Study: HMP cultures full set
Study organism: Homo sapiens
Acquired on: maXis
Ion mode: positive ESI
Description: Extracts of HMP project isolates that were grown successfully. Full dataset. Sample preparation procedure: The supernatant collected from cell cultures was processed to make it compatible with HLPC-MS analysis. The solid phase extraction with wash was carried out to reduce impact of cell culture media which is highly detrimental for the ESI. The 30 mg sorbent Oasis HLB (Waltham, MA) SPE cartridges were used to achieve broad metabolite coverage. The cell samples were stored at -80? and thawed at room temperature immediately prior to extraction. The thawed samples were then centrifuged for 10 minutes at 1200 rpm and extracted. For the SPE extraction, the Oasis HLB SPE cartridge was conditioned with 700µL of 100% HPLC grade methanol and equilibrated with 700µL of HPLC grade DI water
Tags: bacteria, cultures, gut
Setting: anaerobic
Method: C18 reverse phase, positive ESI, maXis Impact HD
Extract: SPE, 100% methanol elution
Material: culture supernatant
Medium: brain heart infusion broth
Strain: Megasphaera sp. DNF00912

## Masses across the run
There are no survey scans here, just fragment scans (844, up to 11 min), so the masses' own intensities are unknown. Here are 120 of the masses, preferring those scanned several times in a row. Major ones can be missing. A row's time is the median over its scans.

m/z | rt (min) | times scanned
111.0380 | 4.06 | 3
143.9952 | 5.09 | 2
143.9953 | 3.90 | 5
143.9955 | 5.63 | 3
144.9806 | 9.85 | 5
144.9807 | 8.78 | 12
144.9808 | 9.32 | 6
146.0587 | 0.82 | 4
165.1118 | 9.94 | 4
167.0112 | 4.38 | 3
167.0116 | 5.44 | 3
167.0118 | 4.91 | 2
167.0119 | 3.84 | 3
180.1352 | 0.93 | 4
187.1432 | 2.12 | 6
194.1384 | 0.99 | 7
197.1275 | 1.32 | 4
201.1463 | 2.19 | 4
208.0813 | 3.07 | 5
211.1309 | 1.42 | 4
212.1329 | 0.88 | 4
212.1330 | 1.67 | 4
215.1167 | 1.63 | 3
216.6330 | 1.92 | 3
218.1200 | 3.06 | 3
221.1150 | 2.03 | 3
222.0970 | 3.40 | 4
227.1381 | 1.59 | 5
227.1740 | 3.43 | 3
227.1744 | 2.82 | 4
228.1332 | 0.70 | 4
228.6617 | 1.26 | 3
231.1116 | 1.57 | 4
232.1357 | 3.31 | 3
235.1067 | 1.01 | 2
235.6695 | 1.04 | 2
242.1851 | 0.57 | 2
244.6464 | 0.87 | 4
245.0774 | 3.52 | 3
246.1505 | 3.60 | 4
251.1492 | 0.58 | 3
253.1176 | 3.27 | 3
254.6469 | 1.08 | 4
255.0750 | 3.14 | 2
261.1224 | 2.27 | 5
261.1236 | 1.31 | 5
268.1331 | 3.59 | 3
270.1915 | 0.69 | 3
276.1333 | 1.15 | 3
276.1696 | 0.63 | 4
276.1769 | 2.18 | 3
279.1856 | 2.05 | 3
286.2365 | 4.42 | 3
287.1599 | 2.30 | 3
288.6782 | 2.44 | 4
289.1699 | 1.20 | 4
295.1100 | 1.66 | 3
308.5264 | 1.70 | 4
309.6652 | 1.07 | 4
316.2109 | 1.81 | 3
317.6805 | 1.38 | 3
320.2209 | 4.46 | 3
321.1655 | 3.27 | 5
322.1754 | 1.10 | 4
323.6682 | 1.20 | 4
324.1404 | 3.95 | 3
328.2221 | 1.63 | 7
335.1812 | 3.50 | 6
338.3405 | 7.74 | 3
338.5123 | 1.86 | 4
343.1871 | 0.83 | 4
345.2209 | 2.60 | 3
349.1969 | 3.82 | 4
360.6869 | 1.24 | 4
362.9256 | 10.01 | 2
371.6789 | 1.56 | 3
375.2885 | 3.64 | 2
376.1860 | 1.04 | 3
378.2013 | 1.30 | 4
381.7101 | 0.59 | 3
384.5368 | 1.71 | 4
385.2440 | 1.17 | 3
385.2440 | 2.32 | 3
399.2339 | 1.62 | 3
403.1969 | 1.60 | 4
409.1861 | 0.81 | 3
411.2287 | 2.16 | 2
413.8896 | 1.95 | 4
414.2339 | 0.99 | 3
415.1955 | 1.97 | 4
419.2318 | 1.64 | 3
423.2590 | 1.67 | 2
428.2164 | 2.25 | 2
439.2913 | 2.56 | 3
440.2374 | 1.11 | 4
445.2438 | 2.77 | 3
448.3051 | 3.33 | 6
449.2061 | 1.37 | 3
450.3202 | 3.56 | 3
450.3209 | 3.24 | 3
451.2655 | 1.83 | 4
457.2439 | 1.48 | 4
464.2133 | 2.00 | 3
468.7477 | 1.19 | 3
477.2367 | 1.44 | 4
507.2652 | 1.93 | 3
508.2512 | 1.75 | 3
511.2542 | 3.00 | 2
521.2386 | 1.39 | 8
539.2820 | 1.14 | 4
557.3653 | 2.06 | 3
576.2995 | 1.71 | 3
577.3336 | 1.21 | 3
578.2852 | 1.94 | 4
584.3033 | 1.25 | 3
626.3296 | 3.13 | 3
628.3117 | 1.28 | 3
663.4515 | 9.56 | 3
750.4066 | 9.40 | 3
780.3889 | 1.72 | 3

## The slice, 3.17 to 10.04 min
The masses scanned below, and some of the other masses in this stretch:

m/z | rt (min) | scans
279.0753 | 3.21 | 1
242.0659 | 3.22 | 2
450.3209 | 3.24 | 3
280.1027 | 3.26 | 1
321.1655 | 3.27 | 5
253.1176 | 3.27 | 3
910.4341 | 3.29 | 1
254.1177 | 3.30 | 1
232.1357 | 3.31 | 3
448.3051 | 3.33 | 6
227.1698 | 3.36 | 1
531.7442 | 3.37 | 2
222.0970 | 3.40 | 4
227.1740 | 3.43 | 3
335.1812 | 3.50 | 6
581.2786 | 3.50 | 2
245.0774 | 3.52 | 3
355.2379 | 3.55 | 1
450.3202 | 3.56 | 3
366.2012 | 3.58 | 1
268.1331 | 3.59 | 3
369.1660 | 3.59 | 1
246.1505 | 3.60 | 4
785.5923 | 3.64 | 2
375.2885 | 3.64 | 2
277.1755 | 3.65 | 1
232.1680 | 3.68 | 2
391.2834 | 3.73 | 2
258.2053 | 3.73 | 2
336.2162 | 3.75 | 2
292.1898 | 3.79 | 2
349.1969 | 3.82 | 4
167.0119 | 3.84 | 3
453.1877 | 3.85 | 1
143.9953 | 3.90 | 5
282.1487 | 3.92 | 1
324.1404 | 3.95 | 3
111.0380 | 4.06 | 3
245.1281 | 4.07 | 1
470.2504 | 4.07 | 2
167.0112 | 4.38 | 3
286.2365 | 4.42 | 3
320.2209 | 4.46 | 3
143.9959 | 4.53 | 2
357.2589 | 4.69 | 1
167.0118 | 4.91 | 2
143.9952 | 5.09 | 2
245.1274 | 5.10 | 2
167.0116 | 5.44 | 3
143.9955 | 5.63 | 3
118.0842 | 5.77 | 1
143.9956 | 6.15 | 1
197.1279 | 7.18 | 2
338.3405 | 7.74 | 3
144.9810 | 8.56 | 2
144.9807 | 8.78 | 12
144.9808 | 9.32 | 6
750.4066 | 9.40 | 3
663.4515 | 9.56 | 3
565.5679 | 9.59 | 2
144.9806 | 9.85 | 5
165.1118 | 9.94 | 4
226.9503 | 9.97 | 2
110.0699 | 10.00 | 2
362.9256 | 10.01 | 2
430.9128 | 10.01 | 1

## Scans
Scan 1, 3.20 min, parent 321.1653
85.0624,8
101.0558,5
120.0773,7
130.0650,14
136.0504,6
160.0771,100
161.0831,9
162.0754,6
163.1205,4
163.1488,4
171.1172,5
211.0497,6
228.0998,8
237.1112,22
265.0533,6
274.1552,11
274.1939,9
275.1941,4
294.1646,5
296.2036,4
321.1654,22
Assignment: Low-mass fragments fit 171.1172 C13H15+, 130.0650 C9H8N+.

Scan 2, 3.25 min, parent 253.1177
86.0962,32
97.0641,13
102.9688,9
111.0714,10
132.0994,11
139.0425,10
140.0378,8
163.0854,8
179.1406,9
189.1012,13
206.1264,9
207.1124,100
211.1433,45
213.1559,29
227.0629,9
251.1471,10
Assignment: Likely formula C12H16N2O4 ([M+H]+, ion C12H17N2O4+).
Peak formulas, by exact mass: 86.0962 C5H12N+; 97.0641 C6H9O+; 163.0854 C9H11N2O+; 189.1012 C11H13N2O+; 207.1124 C11H15N2O2+

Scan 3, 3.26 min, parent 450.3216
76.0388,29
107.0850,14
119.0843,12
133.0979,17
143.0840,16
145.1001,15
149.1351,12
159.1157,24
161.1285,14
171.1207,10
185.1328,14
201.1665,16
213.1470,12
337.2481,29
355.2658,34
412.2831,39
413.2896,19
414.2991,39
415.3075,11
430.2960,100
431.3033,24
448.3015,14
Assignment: Likely formula C26H43NO5 ([M+H]+, ion C26H44NO5+).

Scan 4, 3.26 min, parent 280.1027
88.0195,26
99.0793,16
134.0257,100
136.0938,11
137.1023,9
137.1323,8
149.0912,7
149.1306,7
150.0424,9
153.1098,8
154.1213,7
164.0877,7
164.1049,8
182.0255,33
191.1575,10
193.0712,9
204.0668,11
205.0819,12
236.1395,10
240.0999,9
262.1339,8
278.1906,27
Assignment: Low-mass fragments fit 149.0912 C5H13N2O3+.

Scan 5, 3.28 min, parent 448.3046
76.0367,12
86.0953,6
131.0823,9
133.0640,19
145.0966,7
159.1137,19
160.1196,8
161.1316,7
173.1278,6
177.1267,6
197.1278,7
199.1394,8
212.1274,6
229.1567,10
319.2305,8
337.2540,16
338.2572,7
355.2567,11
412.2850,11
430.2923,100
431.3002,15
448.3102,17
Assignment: Likely formula C26H41NO5 ([M+H]+, ion C26H42NO5+). Likely class: Steroids and steroid derivatives.
Chance of each structure for C26H41NO5 [M+H]+: 7-oxo-glycolithocholate, CC(CCC(=O)NCC(=O)O)C1CCC2C3C(=O)CC4CC(O)CCC4(C)C3CCC12C: 0.06; CC(CCC(=O)NCC(=O)O)C1CCC2C3CCC4CC(O)CCC4(C)C3CC(=O)C12C (in silico): 0.05; other: 0.89
Peak formulas, by exact mass: 86.0953 C5H12N+; 133.0640 C9H9O+; 161.1316 C12H17+; 177.1267 C12H17O+; 212.1274 C11H18NO3+; 229.1567 C16H21O+; 337.2540 C24H33O+; 412.2850 C26H38NO3+; 430.2923 C26H40NO4+; 431.3002 C26H41NO4+•

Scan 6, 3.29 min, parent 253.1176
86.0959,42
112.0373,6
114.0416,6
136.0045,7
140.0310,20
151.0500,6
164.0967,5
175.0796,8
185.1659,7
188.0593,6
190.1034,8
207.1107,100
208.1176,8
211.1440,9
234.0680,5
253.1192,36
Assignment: Likely formula C12H16N2O4 ([M+H]+, ion C12H17N2O4+). This scan alone may not settle the call.
Peak formulas, by exact mass: 86.0959 C5H12N+; 151.0500 C7H7N2O2+; 207.1107 C11H15N2O2+; 253.1192 C12H17N2O4+ precursor

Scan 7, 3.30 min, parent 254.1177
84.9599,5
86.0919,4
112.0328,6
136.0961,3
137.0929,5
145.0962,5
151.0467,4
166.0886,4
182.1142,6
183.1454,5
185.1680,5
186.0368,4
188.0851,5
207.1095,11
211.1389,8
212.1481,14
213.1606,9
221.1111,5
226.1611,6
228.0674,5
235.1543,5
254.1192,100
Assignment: Low-mass fragments fit 145.0962 C6H13N2O2+, 136.0961 C5H14NO3+.

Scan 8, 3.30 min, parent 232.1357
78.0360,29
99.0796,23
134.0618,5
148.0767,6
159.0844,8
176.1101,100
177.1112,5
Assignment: Candidate ion formulas, none certain: C11H22NO2S+ 0.74. The first would be C11H21NO2S as [M+H]+. Under C11H22NO2S+: assigned ions: 176.1101 C8H18NOS+, 159.0844 C8H15OS+, 134.0618 C5H12NOS+, 99.0796 C6H11O+, 78.0360 C2H8NS+.

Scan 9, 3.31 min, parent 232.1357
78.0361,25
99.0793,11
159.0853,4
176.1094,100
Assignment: Candidate ion formulas, none certain: C11H22NO2S+ 0.74. The first would be C11H21NO2S as [M+H]+. Under C11H22NO2S+: assigned product ions: 176.1094 C8H18NOS+, 99.0793 C6H11O+, 78.0361 C2H8NS+.

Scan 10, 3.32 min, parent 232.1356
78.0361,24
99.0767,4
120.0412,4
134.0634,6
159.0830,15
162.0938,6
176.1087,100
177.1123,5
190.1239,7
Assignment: Candidate ion formulas, none certain: C11H22NO2S+ 0.56. The first would be C11H21NO2S as [M+H]+. Under C11H22NO2S+: fragment formulas: 176.1087 C8H18NOS+, 162.0938 C7H16NOS+, 159.0830 C8H15OS+, 134.0634 C5H12NOS+, 78.0361 C2H8NS+.

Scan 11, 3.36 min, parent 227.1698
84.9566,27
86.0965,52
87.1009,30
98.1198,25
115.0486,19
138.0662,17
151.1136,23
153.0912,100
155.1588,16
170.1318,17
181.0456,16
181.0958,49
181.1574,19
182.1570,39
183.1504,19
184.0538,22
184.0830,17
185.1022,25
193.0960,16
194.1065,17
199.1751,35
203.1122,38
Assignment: Mass differences fit CO to 199.1751.

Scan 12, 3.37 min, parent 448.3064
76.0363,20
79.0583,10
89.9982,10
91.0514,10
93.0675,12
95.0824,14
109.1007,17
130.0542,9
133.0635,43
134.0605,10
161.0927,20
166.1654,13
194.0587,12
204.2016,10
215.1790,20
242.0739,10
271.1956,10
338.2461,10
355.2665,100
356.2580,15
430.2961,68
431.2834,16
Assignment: Composition C26H42NO5+; not identified further.

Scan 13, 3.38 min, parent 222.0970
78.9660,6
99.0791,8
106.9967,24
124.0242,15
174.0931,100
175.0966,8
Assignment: Likely formula C9H19NOS2 ([M+H]+, ion C9H20NOS2+).
Peak formulas, by exact mass: 78.9660 CH3S2+; 99.0791 C6H11O+; 124.0242 C3H10NS2+; 174.0931 C8H16NOS+

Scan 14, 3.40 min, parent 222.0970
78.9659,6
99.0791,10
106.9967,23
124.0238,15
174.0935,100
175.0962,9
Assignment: Likely formula C9H19NOS2 ([M+H]+, ion C9H20NOS2+).
Peak formulas, by exact mass: 78.9659 CH3S2+; 99.0791 C6H11O+; 124.0238 C3H10NS2+; 174.0935 C8H16NOS+

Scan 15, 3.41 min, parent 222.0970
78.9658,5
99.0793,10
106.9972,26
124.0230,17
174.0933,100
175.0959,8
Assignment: Likely formula C9H19NOS2 ([M+H]+, ion C9H20NOS2+).
Peak formulas, by exact mass: 78.9658 CH3S2+; 99.0793 C6H11O+; 106.9972 C3H7S2+; 174.0933 C8H16NOS+

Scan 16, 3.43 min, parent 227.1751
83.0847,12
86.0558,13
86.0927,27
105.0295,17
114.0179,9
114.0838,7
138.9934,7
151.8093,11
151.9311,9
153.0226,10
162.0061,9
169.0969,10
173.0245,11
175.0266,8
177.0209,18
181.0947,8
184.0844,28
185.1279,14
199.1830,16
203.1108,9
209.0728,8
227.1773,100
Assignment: Mass differences fit C3H6 to 185.1279. Low-mass fragments fit 83.0847 C6H11+.

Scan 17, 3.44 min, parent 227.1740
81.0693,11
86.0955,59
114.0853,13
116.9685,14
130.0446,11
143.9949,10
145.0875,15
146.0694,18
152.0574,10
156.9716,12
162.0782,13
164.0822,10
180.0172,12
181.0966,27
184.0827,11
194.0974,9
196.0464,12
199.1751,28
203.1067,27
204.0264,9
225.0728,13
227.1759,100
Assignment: Tentative composition C12H23N2O2+. The call may need more than this one scan.

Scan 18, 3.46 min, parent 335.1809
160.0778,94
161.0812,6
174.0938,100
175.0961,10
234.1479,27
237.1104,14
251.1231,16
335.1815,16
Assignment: Likely formula C15H30N2O2S2 ([M+H]+, ion C15H31N2O2S2+). Likely class: Fatty Acyls.
Chance of each structure for C15H30N2O2S2 [M+H]+: CCCCCC(=O)NCCSSCCNC(=O)CCCC (in silico): 0.09; CC(C)CCC(=O)NCCSSCCNC(=O)CC(C)C (in silico): 0.03; other: 0.88
Peak formulas, by exact mass: 160.0778 C7H14NOS+; 174.0938 C8H16NOS+; 251.1231 C10H23N2OS2+; 335.1815 C15H31N2O2S2+ precursor

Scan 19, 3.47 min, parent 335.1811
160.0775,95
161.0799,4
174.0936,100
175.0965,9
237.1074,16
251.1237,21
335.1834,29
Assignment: Likely formula C15H30N2O2S2 ([M+H]+, ion C15H31N2O2S2+). Likely class: Fatty Acyls.
Chance of each structure for C15H30N2O2S2 [M+H]+: CCCCCC(=O)NCCSSCCNC(=O)CCCC (in silico): 0.09; CC(C)CCC(=O)NCCSSCCNC(=O)CC(C)C (in silico): 0.03; other: 0.88
Peak formulas, by exact mass: 160.0775 C7H14NOS+; 174.0936 C8H16NOS+; 237.1074 C9H21N2OS2+; 251.1237 C10H23N2OS2+; 335.1834 C15H31N2O2S2+ precursor

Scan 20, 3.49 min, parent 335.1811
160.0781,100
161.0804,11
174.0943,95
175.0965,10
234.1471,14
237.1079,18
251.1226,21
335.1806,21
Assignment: Likely formula C15H30N2O2S2 ([M+H]+, ion C15H31N2O2S2+). Likely class: Fatty Acyls.
Chance of each structure for C15H30N2O2S2 [M+H]+: CCCCCC(=O)NCCSSCCNC(=O)CCCC (in silico): 0.09; CC(C)CCC(=O)NCCSSCCNC(=O)CC(C)C (in silico): 0.03; other: 0.88
Peak formulas, by exact mass: 160.0781 C7H14NOS+; 174.0943 C8H16NOS+; 237.1079 C9H21N2OS2+; 251.1226 C10H23N2OS2+; 335.1806 C15H31N2O2S2+ precursor

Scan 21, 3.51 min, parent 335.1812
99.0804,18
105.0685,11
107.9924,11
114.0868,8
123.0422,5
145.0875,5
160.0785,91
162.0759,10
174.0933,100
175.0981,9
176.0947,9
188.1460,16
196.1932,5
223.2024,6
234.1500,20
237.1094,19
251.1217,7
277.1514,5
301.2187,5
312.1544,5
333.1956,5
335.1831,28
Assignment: Likely formula C15H30N2O2S2 ([M+H]+, ion C15H31N2O2S2+).
Chance of each structure for C15H30N2O2S2 [M+H]+: CCCCCC(=O)NCCSSCCNC(=O)CCCC (in silico): 0.09; CC(C)CCC(=O)NCCSSCCNC(=O)CC(C)C (in silico): 0.03; other: 0.88
Peak formulas, by exact mass: 99.0804 C6H11O+; 105.0685 C8H9+; 107.9924 C2H6NS2+; 160.0785 C7H14NOS+; 174.0933 C8H16NOS+; 188.1460 C10H22NS+; 234.1500 C11H24NO2S+; 237.1094 C9H21N2OS2+; 335.1831 C15H31N2O2S2+ precursor

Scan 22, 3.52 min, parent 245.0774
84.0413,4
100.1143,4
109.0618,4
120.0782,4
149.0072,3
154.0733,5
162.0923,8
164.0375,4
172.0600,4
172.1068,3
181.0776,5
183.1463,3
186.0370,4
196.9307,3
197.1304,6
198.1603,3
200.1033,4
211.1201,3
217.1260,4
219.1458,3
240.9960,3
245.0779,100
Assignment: Tentative composition C12H14NaO4+. This scan alone may not settle the call.

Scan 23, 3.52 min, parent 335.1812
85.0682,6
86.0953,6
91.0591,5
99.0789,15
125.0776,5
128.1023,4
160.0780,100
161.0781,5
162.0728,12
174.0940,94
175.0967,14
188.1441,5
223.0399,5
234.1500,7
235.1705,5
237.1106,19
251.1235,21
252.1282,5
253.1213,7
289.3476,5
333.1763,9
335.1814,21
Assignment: Likely formula C15H30N2O2S2 ([M+H]+, ion C15H31N2O2S2+).
Chance of each structure for C15H30N2O2S2 [M+H]+: CCCCCC(=O)NCCSSCCNC(=O)CCCC (in silico): 0.09; CC(C)CCC(=O)NCCSSCCNC(=O)CC(C)C (in silico): 0.03; other: 0.88
Peak formulas, by exact mass: 86.0953 C5H12N+; 99.0789 C6H11O+; 160.0780 C7H14NOS+; 174.0940 C8H16NOS+; 188.1441 C13H18N+; 234.1500 C11H24NO2S+; 235.1705 C12H27O2S+; 251.1235 C10H23N2OS2+

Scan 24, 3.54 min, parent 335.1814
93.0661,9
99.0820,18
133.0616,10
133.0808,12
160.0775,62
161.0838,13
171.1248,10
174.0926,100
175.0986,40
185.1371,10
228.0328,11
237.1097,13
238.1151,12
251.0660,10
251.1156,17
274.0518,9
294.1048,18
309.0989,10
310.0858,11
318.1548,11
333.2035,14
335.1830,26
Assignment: Tentative composition C15H31N2O2S2+. This scan alone may not settle the call.

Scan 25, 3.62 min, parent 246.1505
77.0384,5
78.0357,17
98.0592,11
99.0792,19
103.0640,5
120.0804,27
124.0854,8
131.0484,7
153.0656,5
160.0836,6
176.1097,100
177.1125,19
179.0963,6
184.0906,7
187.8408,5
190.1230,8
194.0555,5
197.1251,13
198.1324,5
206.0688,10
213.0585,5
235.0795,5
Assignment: Low-mass fragments fit 77.0384 C6H5+. Candidate ion formulas, none certain: C12H24NO2S+ 0.33.

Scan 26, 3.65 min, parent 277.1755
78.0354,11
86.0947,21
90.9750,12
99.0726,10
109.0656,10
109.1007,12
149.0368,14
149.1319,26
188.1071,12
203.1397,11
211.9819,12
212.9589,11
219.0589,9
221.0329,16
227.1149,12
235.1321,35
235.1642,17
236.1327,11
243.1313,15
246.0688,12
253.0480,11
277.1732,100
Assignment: Mass differences fit C2H2O to 235.1642. Low-mass fragments fit 149.1319 C11H17+, 109.1007 C8H13+.

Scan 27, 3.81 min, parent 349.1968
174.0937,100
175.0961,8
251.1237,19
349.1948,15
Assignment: Candidate ion formulas, none certain: C16H33N2O2S2+ 0.10.

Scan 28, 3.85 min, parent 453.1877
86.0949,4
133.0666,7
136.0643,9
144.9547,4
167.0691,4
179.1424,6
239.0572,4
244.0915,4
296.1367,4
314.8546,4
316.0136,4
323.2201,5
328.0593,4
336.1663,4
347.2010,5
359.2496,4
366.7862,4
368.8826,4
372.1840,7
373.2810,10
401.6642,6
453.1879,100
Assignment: Low-mass fragments fit 86.0949 C5H12N+. Often a marker: 86.0949 (leucine or isoleucine immonium); isomers are possible.

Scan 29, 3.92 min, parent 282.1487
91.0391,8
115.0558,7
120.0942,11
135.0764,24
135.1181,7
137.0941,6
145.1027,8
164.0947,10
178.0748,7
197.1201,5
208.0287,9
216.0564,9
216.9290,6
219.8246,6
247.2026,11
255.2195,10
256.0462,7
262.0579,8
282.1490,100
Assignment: Low-mass fragments fit 91.0391 C3H7O3+.

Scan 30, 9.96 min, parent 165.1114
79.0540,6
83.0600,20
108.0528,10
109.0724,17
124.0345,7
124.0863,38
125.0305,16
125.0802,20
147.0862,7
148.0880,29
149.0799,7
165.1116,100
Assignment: Tentative composition C6H14N4Na+. The call may need more than this one scan.
Peak formulas, by exact mass: 83.0600 C4H7N2+; 108.0528 C3H7N3Na+; 109.0724 C4H10N2Na+; 124.0863 C6H10N3+; 149.0799 C5H10N4Na+; 165.1116 C6H14N4Na+ precursor

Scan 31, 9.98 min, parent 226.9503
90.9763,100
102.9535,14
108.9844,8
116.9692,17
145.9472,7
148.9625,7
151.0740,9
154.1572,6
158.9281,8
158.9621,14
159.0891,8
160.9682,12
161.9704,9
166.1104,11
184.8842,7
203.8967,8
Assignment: Reads as salt cluster ion. This scan alone may not settle the call.

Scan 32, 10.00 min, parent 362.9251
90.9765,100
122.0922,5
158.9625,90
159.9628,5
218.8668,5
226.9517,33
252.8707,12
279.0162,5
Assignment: Reads as salt cluster ion.

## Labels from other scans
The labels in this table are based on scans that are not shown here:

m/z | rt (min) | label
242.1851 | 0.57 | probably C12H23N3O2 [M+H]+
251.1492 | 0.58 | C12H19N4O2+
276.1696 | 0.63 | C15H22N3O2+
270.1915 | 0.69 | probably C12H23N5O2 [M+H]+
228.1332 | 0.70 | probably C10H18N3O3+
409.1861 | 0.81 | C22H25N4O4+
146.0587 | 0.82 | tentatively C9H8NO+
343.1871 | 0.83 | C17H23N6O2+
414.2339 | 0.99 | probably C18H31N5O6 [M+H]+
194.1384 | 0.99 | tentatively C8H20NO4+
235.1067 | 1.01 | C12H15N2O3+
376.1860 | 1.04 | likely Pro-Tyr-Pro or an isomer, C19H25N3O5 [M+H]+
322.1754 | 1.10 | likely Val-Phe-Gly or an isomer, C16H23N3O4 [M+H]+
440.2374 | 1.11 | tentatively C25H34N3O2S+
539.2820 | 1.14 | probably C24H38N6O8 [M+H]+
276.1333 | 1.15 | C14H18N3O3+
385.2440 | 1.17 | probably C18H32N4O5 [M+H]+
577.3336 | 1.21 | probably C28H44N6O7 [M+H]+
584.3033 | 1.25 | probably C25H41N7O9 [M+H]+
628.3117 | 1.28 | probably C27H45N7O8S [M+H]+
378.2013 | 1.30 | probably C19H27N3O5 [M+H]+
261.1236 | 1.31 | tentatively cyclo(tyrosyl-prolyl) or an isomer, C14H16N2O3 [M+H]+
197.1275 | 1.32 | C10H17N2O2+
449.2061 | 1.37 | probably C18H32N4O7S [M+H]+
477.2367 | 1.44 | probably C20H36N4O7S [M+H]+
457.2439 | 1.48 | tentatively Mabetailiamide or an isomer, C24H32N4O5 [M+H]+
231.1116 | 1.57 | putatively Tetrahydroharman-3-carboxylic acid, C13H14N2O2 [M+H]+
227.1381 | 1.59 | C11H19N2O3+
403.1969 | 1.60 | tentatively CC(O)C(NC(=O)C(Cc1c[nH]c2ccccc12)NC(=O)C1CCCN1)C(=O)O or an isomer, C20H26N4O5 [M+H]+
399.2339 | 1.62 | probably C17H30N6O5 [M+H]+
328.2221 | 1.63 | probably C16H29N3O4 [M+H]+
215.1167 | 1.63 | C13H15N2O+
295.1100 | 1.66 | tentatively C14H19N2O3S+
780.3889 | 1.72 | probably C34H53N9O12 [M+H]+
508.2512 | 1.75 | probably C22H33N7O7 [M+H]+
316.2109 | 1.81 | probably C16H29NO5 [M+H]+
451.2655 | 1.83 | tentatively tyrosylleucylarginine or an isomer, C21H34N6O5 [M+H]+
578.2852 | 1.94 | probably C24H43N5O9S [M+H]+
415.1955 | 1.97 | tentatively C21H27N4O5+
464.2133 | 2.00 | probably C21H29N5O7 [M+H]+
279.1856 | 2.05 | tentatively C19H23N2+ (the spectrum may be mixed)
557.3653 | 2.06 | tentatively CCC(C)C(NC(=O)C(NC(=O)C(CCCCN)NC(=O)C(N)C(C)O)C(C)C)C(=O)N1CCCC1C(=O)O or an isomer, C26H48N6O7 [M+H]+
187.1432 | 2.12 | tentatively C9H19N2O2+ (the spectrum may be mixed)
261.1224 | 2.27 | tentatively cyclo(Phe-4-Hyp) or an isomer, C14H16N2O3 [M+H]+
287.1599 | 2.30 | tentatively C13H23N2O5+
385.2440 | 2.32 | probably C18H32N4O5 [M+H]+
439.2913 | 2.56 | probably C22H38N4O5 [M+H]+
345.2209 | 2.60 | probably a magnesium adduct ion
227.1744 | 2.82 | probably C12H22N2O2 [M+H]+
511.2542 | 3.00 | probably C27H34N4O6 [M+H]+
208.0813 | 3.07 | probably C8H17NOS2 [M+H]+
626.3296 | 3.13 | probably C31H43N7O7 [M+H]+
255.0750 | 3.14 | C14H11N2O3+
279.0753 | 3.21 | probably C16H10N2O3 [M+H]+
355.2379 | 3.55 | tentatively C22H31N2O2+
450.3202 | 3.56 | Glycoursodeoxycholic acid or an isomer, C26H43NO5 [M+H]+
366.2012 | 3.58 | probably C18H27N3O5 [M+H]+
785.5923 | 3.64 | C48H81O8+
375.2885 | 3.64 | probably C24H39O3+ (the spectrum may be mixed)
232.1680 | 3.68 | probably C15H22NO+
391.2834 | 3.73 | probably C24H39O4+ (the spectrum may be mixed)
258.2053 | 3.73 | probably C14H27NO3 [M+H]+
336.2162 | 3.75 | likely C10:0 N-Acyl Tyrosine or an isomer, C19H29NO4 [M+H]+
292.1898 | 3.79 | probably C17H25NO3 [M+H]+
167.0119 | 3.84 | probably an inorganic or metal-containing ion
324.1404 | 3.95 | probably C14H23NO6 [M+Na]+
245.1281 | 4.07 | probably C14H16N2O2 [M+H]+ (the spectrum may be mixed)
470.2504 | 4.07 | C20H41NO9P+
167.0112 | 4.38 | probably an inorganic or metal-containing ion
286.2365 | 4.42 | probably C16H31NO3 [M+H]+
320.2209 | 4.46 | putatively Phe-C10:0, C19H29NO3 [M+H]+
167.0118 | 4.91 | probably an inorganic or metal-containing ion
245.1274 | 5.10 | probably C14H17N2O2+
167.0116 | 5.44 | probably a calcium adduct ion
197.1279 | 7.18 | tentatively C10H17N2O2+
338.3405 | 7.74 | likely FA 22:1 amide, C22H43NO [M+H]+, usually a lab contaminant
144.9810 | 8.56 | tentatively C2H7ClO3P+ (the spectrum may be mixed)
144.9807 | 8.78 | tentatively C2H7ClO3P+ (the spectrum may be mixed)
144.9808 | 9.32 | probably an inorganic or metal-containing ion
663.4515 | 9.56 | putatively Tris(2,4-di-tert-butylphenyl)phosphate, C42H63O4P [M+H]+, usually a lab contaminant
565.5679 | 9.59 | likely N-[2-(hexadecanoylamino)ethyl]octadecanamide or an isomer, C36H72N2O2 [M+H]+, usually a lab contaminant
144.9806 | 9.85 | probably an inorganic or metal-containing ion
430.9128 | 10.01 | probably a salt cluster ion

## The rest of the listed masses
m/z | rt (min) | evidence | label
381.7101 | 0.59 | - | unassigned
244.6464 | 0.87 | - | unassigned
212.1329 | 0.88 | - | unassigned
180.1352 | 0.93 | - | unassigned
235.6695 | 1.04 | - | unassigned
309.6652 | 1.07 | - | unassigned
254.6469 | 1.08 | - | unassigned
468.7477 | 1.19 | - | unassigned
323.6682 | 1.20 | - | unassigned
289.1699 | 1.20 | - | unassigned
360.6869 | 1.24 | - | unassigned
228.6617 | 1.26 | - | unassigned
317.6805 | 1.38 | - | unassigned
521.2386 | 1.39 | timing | probably [2M+H]+ of the molecule that gives 261.1236 (tentatively cyclo(tyrosyl-prolyl) or an isomer)
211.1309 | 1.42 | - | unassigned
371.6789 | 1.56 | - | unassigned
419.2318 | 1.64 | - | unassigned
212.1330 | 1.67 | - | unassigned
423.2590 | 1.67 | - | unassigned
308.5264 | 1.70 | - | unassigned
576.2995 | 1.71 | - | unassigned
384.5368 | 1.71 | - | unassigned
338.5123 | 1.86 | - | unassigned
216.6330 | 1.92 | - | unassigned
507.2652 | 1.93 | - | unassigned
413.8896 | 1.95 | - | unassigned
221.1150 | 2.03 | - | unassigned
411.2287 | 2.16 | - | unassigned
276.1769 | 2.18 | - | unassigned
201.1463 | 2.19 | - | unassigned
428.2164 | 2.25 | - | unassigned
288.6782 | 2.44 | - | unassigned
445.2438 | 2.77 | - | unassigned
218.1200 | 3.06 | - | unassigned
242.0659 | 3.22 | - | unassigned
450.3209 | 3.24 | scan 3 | probably C26H43NO5 [M+H]+
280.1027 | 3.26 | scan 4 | unassigned
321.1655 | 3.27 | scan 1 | unassigned
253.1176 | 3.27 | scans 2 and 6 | probably C12H16N2O4 [M+H]+
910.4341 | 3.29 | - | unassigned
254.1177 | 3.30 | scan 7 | unassigned
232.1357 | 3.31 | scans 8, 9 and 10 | unassigned
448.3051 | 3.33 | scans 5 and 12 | probably C26H41NO5 [M+H]+
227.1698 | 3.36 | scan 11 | unassigned
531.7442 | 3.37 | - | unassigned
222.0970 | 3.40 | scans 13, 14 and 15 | probably C9H19NOS2 [M+H]+
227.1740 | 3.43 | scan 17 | tentatively C12H23N2O2+
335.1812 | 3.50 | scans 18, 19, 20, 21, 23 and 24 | probably C15H30N2O2S2 [M+H]+
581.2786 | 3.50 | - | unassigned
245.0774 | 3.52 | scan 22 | tentatively C12H14NaO4+
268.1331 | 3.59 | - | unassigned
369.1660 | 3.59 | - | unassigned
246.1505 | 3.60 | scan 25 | unassigned
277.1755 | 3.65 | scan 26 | unassigned
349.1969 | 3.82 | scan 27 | unassigned
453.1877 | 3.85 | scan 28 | unassigned
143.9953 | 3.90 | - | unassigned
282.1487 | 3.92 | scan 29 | unassigned
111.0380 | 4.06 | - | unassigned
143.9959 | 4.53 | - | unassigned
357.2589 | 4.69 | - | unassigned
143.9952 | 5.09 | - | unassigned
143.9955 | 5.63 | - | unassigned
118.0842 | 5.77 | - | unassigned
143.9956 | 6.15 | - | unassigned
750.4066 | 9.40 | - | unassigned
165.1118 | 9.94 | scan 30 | tentatively C6H14N4Na+
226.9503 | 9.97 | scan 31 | probably a salt cluster ion
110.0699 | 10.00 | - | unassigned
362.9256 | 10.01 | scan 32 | probably a salt cluster ion

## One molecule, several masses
- At 1.31 min, 2 masses probably come from one molecule, tentatively cyclo(tyrosyl-prolyl) or an isomer (C14H16N2O3): 261.1236 [M+H]+ and 521.2386 [2M+H]+.